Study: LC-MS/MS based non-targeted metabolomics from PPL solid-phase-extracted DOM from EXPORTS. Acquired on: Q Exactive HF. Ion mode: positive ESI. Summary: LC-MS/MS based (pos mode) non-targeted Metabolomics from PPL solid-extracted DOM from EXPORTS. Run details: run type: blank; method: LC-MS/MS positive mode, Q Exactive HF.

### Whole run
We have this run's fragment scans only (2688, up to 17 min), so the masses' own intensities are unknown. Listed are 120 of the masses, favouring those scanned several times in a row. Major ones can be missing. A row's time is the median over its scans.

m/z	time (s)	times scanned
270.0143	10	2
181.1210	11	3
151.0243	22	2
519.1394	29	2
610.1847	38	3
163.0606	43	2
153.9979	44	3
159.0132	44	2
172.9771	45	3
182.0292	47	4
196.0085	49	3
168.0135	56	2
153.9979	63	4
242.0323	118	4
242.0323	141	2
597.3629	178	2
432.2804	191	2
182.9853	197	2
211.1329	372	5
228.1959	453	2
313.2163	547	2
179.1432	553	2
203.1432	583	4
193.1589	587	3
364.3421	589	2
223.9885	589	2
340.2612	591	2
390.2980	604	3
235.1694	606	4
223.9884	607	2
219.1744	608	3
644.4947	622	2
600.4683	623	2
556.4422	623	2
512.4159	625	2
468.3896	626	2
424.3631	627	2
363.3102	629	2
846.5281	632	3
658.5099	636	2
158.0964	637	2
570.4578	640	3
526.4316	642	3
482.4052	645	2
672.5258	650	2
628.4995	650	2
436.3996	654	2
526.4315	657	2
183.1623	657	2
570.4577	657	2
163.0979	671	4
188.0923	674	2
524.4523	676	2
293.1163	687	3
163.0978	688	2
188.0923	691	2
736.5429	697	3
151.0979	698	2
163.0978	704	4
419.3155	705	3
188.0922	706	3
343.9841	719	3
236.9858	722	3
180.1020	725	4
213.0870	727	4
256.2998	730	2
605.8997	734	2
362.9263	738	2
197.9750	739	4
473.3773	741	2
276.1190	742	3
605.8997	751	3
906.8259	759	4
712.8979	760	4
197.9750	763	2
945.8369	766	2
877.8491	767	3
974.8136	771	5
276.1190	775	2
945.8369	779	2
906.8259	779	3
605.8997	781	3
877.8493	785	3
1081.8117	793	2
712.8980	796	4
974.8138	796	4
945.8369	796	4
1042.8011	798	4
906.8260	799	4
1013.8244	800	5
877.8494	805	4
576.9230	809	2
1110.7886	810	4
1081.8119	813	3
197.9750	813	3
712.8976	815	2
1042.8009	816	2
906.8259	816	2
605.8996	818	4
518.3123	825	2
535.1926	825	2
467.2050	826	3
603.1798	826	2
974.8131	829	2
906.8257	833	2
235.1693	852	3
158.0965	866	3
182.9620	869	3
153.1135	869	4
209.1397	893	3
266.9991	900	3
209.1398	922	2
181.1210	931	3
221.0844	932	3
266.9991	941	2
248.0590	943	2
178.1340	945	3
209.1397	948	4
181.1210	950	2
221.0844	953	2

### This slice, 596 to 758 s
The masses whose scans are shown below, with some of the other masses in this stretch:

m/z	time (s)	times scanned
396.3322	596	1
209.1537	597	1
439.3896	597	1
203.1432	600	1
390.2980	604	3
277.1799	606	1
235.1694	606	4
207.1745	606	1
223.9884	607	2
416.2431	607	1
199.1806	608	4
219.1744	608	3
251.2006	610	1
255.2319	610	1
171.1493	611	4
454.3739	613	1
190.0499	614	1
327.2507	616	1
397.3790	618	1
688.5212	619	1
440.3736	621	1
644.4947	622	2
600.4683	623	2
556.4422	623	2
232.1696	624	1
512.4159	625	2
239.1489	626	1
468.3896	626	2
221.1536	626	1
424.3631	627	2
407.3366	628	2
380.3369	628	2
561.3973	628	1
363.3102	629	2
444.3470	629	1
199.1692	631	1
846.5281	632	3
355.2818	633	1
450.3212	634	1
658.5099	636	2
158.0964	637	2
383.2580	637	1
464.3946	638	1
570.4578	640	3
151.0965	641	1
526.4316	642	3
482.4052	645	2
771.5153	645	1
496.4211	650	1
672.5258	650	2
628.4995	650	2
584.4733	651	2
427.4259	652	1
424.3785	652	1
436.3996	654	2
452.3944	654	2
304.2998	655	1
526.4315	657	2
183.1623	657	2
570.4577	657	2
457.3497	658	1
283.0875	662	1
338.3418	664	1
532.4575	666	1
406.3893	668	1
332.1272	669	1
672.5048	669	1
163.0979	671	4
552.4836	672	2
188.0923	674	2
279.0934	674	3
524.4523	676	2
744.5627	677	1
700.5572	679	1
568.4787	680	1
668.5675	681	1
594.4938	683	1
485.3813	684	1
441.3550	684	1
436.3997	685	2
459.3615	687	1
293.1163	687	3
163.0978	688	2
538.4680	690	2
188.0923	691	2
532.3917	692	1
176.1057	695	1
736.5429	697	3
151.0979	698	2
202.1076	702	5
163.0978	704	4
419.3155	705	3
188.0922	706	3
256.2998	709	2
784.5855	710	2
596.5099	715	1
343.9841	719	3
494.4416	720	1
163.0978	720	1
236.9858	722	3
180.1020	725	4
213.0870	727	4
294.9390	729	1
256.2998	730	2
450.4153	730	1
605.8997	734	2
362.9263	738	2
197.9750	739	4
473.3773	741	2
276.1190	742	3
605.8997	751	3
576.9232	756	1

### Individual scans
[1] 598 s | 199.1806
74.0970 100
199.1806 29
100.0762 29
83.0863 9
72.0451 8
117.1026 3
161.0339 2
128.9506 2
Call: Ion C11H23N2O+, likely [M+H]+ of C11H22N2O; structure open. (p = 0.96). Likely class: Organic carbonic acids and derivatives.
Fragment ions: 199.1806 precursor; 100.0762 C5H10NO+ (C6H13N lost); 83.0863 C6H11+ (C5H12N2O lost); 74.0970 C4H12N+ (C7H11NO lost); 72.0451 C3H6NO+ (C8H17N lost)
Possible structures for C11H22N2O [M+H]+ (probability): 3-cyclohexyl-1,1-diethylurea, CCN(CC)C(=O)NC1CCCCC1 (0.20); other (0.80)

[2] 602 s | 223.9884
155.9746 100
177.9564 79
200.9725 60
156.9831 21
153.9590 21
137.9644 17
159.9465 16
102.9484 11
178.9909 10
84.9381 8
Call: Reads as inorganic or metal-containing ion. (p = 0.80)

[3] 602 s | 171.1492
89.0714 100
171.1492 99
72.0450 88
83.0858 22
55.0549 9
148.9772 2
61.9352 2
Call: Ion C9H19N2O+, likely [M+H]+ of C9H18N2O; structure open. (p = 0.91).
Fragment ions: 171.1492 precursor; 89.0714 C3H9N2O+ (C6H10 lost); 83.0858 C6H11+ (C3H8N2O lost); 72.0450 C3H6NO+ (C6H13N lost); 55.0549 C4H7+ (C5H12N2O lost)
Possible structures for C9H18N2O [M+H]+ (probability): 3-Cyclohexyl-1,1-dimethylurea, CN(C)C(=O)NC1CCCCC1 (0.14); other (0.86)

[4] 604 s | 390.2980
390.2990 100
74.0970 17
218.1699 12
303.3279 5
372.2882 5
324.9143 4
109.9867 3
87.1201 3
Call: Neutral losses: H2O to 372.2882. Formula: undetermined. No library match.

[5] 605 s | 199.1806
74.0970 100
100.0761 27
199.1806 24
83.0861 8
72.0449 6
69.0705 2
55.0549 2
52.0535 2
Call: Ion C11H23N2O+, likely [M+H]+ of C11H22N2O; structure open. (p = 0.96). Likely class: Organic carbonic acids and derivatives.
Fragment ions: 199.1806 precursor; 100.0761 C5H10NO+ (C6H13N lost); 83.0861 C6H11+ (C5H12N2O lost); 74.0970 C4H12N+ (C7H11NO lost); 72.0449 C3H6NO+ (C8H17N lost)
Possible structures for C11H22N2O [M+H]+ (probability): 3-cyclohexyl-1,1-diethylurea, CCN(CC)C(=O)NC1CCCCC1 (0.20); other (0.80)

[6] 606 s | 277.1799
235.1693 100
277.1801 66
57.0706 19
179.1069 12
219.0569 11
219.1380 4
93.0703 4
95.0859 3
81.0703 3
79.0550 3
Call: [M+H]+ of C17H24O3; a weak lead is (2,6-ditert-butyl-4-formylphenyl) acetate, CC(=O)Oc1c(C(C)(C)C)cc(C=O)cc1C(C)(C)C or something close to it. (p = 0.50).
Fragment ions: 277.1801 precursor; 235.1693 C15H23O2+ (C2H2O lost); 179.1069 C11H15O2+ (C6H10O lost); 57.0706 C4H9+
Possible structures for C17H24O3 [M+H]+ (probability): (2,6-ditert-butyl-4-formylphenyl) acetate, CC(=O)Oc1c(C(C)(C)C)cc(C=O)cc1C(C)(C)C (0.37); (2,4-ditert-butyl-6-formylphenyl) acetate, CC(=O)Oc1c(C=O)cc(C(C)(C)C)cc1C(C)(C)C (0.05); (3,6-ditert-butyl-2-formylphenyl) acetate, CC(=O)Oc1c(C(C)(C)C)ccc(C(C)(C)C)c1C=O (0.03); CC(=O)OC=C1C=C(C(C)(C)C)C(=O)C(C(C)(C)C)=C1 (0.03); other (0.52)

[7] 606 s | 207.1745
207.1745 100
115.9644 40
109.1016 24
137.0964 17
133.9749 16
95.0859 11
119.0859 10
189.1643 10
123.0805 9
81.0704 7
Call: Ion C14H23O+, likely [M+H]+ of C14H22O; structure open. (p = 0.74).
Fragment ions: 207.1745 precursor; 189.1643 C14H21+ (H2O lost); 137.0964 C9H13O+ (C5H10 lost); 123.0805 C8H11O+ (C6H12 lost); 119.0859 C9H11+ (C5H12O lost); 109.1016 C8H13+ (C6H10O lost); 95.0859 C7H11+ (C7H12O lost); 81.0704 C6H9+ (C8H14O lost)

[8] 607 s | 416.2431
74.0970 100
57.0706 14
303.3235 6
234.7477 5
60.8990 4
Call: Ion formula probably C24H34NO5+. This scan alone may not settle the call. (p = 0.71).
Fragment ions: 74.0970 C4H12N+; 57.0706 C4H9+

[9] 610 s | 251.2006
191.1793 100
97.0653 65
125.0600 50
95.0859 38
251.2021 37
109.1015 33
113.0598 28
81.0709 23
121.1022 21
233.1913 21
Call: [M+H]+ of C16H26O2, probably Sclareolide, CC1(C)CCCC2(C)C1CCC1(C)OC(=O)CC12. (p = 0.78).
Fragment ions: 251.2021 precursor; 233.1913 C16H25O+ (H2O lost); 191.1793 C14H23+ (C2H4O2 lost); 125.0600 C7H9O2+ (C9H18 lost); 121.1022 C9H13+ (C7H14O2 lost); 113.0598 C6H9O2+ (C10H18 lost); 109.1015 C8H13+ (C8H14O2 lost); 97.0653 C6H9O+ (C10H18O lost); 95.0859 C7H11+ (C9H16O2 lost); 81.0709 C6H9+ (C10H18O2 lost)
Possible structures for C16H26O2 [M+H]+ (probability): Sclareolide, CC1(C)CCCC2(C)C1CCC1(C)OC(=O)CC12 (0.78); other (0.22)

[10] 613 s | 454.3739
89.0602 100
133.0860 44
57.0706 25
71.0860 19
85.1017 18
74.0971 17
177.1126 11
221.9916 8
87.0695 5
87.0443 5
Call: [M+NH4]+ of C23H48O7; a weak lead is CCCCCCCCCCCOCCOCCOCCOCCOCCOCCO or something close to it. (p = 0.64). Likely class: Organooxygen compounds.
Fragment ions: 177.1126 C8H17O4+; 133.0860 C6H13O3+; 89.0602 C4H9O2+; 87.0443 C4H7O2+; 85.1017 C6H13+; 71.0860 C5H11+; 57.0706 C4H9+

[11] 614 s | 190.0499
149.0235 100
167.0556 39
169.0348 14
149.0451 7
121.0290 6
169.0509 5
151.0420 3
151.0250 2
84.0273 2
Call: Ion formula probably C10H8NO3+. (p = 0.66).
Fragment ions: 149.0235 C8H5O3+ (C2H3N lost); 121.0290 C7H5O2+ (C3H3NO lost)

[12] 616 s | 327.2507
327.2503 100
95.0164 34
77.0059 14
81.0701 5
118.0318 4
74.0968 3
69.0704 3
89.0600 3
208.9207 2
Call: The ion is C17H36NaO4+. This ion alone may not settle the call.

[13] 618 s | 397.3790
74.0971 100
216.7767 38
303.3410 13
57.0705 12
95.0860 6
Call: Ion formula probably C24H49N2O2+. (p = 0.81).
Fragment ions: 95.0860 C7H11+; 74.0971 C4H12N+; 57.0705 C4H9+
Possible structures for C24H48N2O2 [M+H]+ (probability): CCCCNC(=O)C(C)CC(O)C(N)CC1CCC(CCCC(C)(C)C)CC1 (0.25); CCCCNC(=O)C(C)CC(O)C(N)CC1CCCC(CCCC(C)(C)C)C1 (0.07); other (0.68)

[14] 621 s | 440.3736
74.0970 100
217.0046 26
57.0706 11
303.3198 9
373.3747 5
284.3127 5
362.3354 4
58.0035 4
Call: Ion formula probably C26H50NO4+. (p = 0.65).
Fragment ions: 74.0970 C4H12N+; 57.0706 C4H9+

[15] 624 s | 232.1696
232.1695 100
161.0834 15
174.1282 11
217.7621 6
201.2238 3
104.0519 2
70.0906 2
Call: Ion formula probably C15H22NO+. (p = 0.84).
Fragment ions: 232.1695 precursor; 174.1282 C12H16N+ (C3H6O lost); 161.0834 C10H11NO+•

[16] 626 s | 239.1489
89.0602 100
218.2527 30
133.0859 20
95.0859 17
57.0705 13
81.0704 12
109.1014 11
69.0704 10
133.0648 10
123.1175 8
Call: Ion formula probably C10H23O6+. Possibly formed in the source. (p = 0.74).
Fragment ions: 133.0859 C6H13O3+ (C4H10O3 lost); 123.1175 C9H15+; 109.1014 C8H13+; 95.0859 C7H11+; 89.0602 C4H9O2+ (C6H14O4 lost); 81.0704 C6H9+; 69.0704 C5H9+; 57.0705 C4H9+ (C6H14O6 lost)

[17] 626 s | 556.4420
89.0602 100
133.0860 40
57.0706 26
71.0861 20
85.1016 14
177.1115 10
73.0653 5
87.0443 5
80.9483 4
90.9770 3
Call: [M+NH4]+ of C28H58O9; probably Octaethylene glycol monododecyl ether, CCCCCCCCCCCCOCCOCCOCCOCCOCCOCCOCCOCCO or a near isomer. (p = 0.74).
Fragment ions: 133.0860 C6H13O3+; 89.0602 C4H9O2+; 87.0443 C4H7O2+; 85.1016 C6H13+; 73.0653 C4H9O+; 71.0861 C5H11+; 57.0706 C4H9+

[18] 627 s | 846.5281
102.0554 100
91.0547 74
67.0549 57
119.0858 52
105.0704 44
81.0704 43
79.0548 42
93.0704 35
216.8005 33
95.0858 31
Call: Formula: undetermined. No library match.

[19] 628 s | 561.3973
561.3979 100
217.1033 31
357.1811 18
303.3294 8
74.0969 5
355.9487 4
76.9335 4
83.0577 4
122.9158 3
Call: Appears at about the same time as scan 17, and the two masses fit one molecule, C28H58O9, as [M+NH4]+ there and [M+Na]+ here. The ion is then C28H58NaO9+.

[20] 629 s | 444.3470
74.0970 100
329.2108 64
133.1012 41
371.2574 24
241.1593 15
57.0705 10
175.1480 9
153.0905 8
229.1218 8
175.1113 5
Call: Ion C28H46NO3+, likely [M+H]+ of C28H45NO3; structure open. (p = 0.81).
Fragment ions: 241.1593 C17H21O+; 175.1480 C13H19+; 175.1113 C12H15O+; 153.0905 C9H13O2+; 133.1012 C10H13+; 74.0970 C4H12N+; 57.0705 C4H9+
Possible structures for C28H45NO3 [M+H]+ (probability): CC(C)CNC(=O)CCC(C)C1CCC2C3C(=O)CC4CC(=O)CCC4(C)C3CCC12C (in silico) (0.15); CC1CC2NC(=O)C=CC2(C)C2CCC3(C)C(C(C)CCC(=O)OC(C)(C)C)CCC3C12 (0.03); other (0.82)

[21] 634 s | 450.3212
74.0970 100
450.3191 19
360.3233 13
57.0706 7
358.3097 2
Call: Tentative formulas, best first: C26H44NO5+, score 0.56. Assuming C26H44NO5+: assigned ions: 74.0970 C4H12N+, 57.0706 C4H9+. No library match.

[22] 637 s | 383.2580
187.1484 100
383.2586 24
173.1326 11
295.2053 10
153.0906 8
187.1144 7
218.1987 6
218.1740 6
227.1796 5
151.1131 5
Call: Tentative formulas, best first: C25H35O3+, score 0.51. Assuming C25H35O3+: assigned product ions: 227.1796 C17H23+, 187.1484 C14H19+, 173.1326 C13H17+, 153.0906 C9H13O2+, 151.1131 C10H15O+. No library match.

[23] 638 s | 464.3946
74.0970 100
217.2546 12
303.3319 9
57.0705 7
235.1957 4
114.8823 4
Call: Ion formula probably C25H54NO6+. This ion alone may not settle the call. (p = 0.89).
Fragment ions: 74.0970 C4H12N+; 57.0705 C4H9+

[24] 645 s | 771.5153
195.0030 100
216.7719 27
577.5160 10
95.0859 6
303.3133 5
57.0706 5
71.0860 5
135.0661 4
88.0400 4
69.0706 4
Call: Ion formula probably C40H77NaO10P+.
Fragment ions: 195.0030 C3H9NaO6P+; 95.0859 C7H11+; 71.0860 C5H11+; 57.0706 C4H9+

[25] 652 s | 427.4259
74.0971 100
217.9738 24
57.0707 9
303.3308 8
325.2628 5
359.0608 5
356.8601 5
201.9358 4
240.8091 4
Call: Ion formula probably C26H55N2O2+. This scan alone may not settle the call. (p = 0.70).
Fragment ions: 74.0971 C4H12N+; 57.0707 C4H9+

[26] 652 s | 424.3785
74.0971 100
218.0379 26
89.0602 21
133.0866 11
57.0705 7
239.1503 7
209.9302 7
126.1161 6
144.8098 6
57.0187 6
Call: Ion formula probably C26H50NO3+. (p = 0.80).
Fragment ions: 74.0971 C4H12N+; 57.0705 C4H9+

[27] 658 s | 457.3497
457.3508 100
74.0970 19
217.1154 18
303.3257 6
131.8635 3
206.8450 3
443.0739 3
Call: Ion formula probably C24H50NaO6+. This ion alone may not settle the call.

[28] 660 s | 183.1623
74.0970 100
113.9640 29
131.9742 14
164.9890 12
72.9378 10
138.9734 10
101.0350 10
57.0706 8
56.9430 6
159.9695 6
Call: Formula: undetermined. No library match.

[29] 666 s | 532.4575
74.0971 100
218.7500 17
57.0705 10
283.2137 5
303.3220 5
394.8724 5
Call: Tentative formulas, best first: C30H62NO6+, score 0.59. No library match.

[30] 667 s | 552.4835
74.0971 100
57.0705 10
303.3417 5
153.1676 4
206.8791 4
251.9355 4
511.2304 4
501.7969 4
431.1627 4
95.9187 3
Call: Formula: undetermined. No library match.

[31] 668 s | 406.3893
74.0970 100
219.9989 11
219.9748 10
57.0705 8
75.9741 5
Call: Ion formula probably C23H52NO4+. (p = 0.60).
Fragment ions: 74.0970 C4H12N+; 57.0705 C4H9+

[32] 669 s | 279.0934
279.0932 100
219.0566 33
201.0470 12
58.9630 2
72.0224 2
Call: Triphenylphosphine oxide, O=P(c1ccccc1)(c1ccccc1)c1ccccc1; C18H15OP, [M+H]+. No standard was run.

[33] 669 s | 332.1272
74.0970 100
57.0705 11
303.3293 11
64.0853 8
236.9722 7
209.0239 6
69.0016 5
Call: Formula: undetermined. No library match.

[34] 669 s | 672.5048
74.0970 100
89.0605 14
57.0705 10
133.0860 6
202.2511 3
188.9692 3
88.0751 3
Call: Tentative formulas, best first: C37H70NO9+, score 0.43. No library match.

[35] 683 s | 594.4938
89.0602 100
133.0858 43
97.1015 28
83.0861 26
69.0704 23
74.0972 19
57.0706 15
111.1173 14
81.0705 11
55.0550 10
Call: [M+NH4]+ of C32H64O8; a weak lead is CCCCCCCCC=CCCCCCCCCOCCOCCOCCOCCOCCOCCOCCO or something close to it. (p = 0.61). Likely class: Organooxygen compounds.
Fragment ions: 111.1173 C8H15+; 97.1015 C7H13+; 83.0861 C6H11+; 81.0705 C6H9+; 69.0704 C5H9+; 57.0706 C4H9+; 55.0550 C4H7+

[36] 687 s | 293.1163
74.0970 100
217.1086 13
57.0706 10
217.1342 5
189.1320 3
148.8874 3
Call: Tentative formulas, best first: C14H18ClN4O+, score 0.39. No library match.

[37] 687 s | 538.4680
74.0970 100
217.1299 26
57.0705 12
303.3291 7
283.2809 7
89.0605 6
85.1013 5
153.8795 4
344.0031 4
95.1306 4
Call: Ion formula probably C29H64NO7+. This scan alone may not settle the call. (p = 0.79).
Fragment ions: 85.1013 C6H13+; 57.0705 C4H9+

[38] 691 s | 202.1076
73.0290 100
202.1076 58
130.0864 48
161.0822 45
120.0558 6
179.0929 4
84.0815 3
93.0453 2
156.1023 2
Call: The ion is C9H16NO4+. (p = 0.97). Likely class: Carboxylic acids and derivatives. This scan alone may not settle the call.
Fragment ions: 202.1076 precursor; 161.0822 C7H13O4+ (C2H3N lost); 130.0864 C6H12NO2+ (C3H4O2 lost); 73.0290 C3H5O2+ (C6H11NO2 lost)

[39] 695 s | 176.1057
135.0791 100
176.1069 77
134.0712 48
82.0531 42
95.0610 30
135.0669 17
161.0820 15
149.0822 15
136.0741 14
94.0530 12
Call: Formula: undetermined. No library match.

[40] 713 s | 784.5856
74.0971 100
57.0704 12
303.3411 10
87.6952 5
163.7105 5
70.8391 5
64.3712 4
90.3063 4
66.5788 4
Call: The ion is C44H83NO8P+. (p = 0.90).
Fragment ions: 74.0971 C4H12N+; 57.0704 C4H9+

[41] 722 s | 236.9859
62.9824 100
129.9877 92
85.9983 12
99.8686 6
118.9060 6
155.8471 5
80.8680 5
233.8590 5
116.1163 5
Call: Reads as inorganic or metal-containing ion. (p = 0.80)

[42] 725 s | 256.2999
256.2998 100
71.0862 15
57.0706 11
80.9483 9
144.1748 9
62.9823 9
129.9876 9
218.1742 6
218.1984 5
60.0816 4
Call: The ion is C17H38N+.

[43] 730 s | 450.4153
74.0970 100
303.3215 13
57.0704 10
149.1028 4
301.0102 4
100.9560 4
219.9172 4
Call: Formula: undetermined. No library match.

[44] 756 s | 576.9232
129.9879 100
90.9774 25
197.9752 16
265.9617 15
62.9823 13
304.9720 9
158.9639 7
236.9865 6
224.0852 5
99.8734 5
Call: Reads as inorganic or metal-containing ion. (p = 0.80)

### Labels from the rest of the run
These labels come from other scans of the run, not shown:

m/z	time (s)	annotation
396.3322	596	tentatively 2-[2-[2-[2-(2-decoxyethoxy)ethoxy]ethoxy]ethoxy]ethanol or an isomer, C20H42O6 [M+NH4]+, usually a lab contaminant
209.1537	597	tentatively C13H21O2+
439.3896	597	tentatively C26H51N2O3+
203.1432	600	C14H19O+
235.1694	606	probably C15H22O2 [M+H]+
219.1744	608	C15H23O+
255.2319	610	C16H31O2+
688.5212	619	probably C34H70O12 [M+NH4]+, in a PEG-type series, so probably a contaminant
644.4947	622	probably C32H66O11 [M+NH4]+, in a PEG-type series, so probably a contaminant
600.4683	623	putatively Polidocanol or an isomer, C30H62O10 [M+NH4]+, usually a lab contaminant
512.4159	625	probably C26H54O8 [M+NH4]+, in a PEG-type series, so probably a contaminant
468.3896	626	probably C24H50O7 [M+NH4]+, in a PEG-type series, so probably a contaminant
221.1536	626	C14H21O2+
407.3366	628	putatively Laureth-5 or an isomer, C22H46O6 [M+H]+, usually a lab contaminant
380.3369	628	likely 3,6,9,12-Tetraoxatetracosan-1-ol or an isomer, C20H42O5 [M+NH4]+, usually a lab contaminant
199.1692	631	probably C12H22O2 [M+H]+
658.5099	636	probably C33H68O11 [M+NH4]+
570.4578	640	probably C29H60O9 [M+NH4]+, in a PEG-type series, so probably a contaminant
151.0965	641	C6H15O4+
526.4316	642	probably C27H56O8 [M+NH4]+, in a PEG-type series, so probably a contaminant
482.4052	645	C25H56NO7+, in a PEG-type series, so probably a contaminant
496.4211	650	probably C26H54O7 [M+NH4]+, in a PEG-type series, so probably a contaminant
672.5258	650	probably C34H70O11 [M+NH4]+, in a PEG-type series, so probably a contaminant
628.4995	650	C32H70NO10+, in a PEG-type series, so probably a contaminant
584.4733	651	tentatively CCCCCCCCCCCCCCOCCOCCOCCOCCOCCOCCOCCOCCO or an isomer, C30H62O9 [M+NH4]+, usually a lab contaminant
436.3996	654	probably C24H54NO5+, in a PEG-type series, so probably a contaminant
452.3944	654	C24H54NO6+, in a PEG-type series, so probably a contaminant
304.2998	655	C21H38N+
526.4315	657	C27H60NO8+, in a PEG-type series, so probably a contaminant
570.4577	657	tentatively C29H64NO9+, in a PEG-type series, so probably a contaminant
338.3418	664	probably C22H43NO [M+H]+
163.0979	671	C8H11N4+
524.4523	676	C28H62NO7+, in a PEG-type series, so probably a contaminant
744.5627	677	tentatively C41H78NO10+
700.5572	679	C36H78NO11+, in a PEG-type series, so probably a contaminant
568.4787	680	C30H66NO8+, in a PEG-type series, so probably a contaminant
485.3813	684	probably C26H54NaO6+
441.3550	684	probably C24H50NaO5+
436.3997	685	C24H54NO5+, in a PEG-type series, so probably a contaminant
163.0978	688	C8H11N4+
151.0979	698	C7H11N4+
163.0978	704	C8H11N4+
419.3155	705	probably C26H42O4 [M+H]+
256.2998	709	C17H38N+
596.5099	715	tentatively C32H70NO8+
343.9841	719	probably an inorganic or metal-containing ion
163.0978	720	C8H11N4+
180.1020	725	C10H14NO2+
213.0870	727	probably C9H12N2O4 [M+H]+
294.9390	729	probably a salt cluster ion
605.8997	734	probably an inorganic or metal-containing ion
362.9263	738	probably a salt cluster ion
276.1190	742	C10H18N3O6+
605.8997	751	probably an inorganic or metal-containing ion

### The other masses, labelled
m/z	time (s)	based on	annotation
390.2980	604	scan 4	unknown
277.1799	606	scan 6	tentatively (2,6-ditert-butyl-4-formylphenyl) acetate or an isomer, C17H24O3 [M+H]+, usually a lab contaminant
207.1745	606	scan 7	probably C14H22O [M+H]+
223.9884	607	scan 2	probably an inorganic or metal-containing ion
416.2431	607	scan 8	tentatively C24H34NO5+
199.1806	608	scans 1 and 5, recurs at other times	probably C11H22N2O [M+H]+ (perhaps background, or a peak's tail)
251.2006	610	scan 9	likely Sclareolide, C16H26O2 [M+H]+
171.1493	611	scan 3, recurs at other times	probably C9H18N2O [M+H]+ (perhaps background, or a peak's tail)
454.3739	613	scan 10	tentatively CCCCCCCCCCCOCCOCCOCCOCCOCCOCCO or an isomer, C23H48O7 [M+NH4]+, usually a lab contaminant
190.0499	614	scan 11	tentatively C10H8NO3+
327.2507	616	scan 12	probably C17H36NaO4+
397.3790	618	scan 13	tentatively C24H49N2O2+
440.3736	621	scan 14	tentatively C26H50NO4+
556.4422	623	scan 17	likely Octaethylene glycol monododecyl ether or an isomer, C28H58O9 [M+NH4]+, usually a lab contaminant
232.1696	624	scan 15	tentatively C15H22NO+
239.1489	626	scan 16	tentatively C10H23O6+
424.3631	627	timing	probably [M+NH4]+ of the molecule that gives 407.3366 (putatively Laureth-5 or an isomer), usually a lab contaminant
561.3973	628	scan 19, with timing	probably [M+Na]+ of the molecule that gives 556.4422 (likely Octaethylene glycol monododecyl ether or an isomer), usually a lab contaminant
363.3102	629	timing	probably [M+H]+ of the molecule that gives 380.3369 (likely 3,6,9,12-Tetraoxatetracosan-1-ol or an isomer), usually a lab contaminant
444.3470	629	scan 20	probably C28H45NO3 [M+H]+
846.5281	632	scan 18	unknown
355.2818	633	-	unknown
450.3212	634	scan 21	unknown
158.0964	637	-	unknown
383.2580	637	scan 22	unknown
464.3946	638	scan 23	tentatively C25H54NO6+
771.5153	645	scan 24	tentatively C40H77NaO10P+
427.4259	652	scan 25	tentatively C26H55N2O2+
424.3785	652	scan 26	tentatively C26H50NO3+
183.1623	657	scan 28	unknown
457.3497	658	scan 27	tentatively C24H50NaO6+
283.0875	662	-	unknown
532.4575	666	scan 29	unknown
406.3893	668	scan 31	tentatively C23H52NO4+
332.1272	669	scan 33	unknown
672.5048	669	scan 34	unknown
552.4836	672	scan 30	unknown
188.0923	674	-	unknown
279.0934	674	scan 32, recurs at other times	likely Triphenylphosphine oxide, C18H15OP [M+H]+, usually a lab contaminant (perhaps background, or a peak's tail)
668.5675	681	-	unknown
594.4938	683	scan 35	tentatively CCCCCCCCC=CCCCCCCCCOCCOCCOCCOCCOCCOCCOCCO or an isomer, C32H64O8 [M+NH4]+, usually a lab contaminant
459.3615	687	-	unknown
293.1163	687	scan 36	unknown
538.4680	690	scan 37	tentatively C29H64NO7+
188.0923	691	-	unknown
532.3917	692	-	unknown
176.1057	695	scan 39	unknown
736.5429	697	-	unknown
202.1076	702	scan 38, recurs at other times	probably C9H16NO4+ (perhaps background, or a peak's tail)
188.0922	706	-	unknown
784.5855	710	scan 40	C44H83NO8P+
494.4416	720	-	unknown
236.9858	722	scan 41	probably an inorganic or metal-containing ion
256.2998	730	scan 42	probably C17H38N+
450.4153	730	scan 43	unknown
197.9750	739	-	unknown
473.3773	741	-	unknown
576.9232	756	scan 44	probably an inorganic or metal-containing ion

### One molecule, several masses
- At 623 s, 2 masses probably come from one molecule, likely Octaethylene glycol monododecyl ether or an isomer (C28H58O9), usually a lab contaminant: 556.4422 [M+NH4]+ and 561.3973 [M+Na]+.
- At 628 s, 2 masses probably come from one molecule, putatively Laureth-5 or an isomer (C22H46O6), usually a lab contaminant: 407.3366 [M+H]+ and 424.3631 [M+NH4]+.
- At 628 s, 2 masses probably come from one molecule, likely 3,6,9,12-Tetraoxatetracosan-1-ol or an isomer (C20H42O5), usually a lab contaminant: 380.3369 [M+NH4]+ and 363.3102 [M+H]+.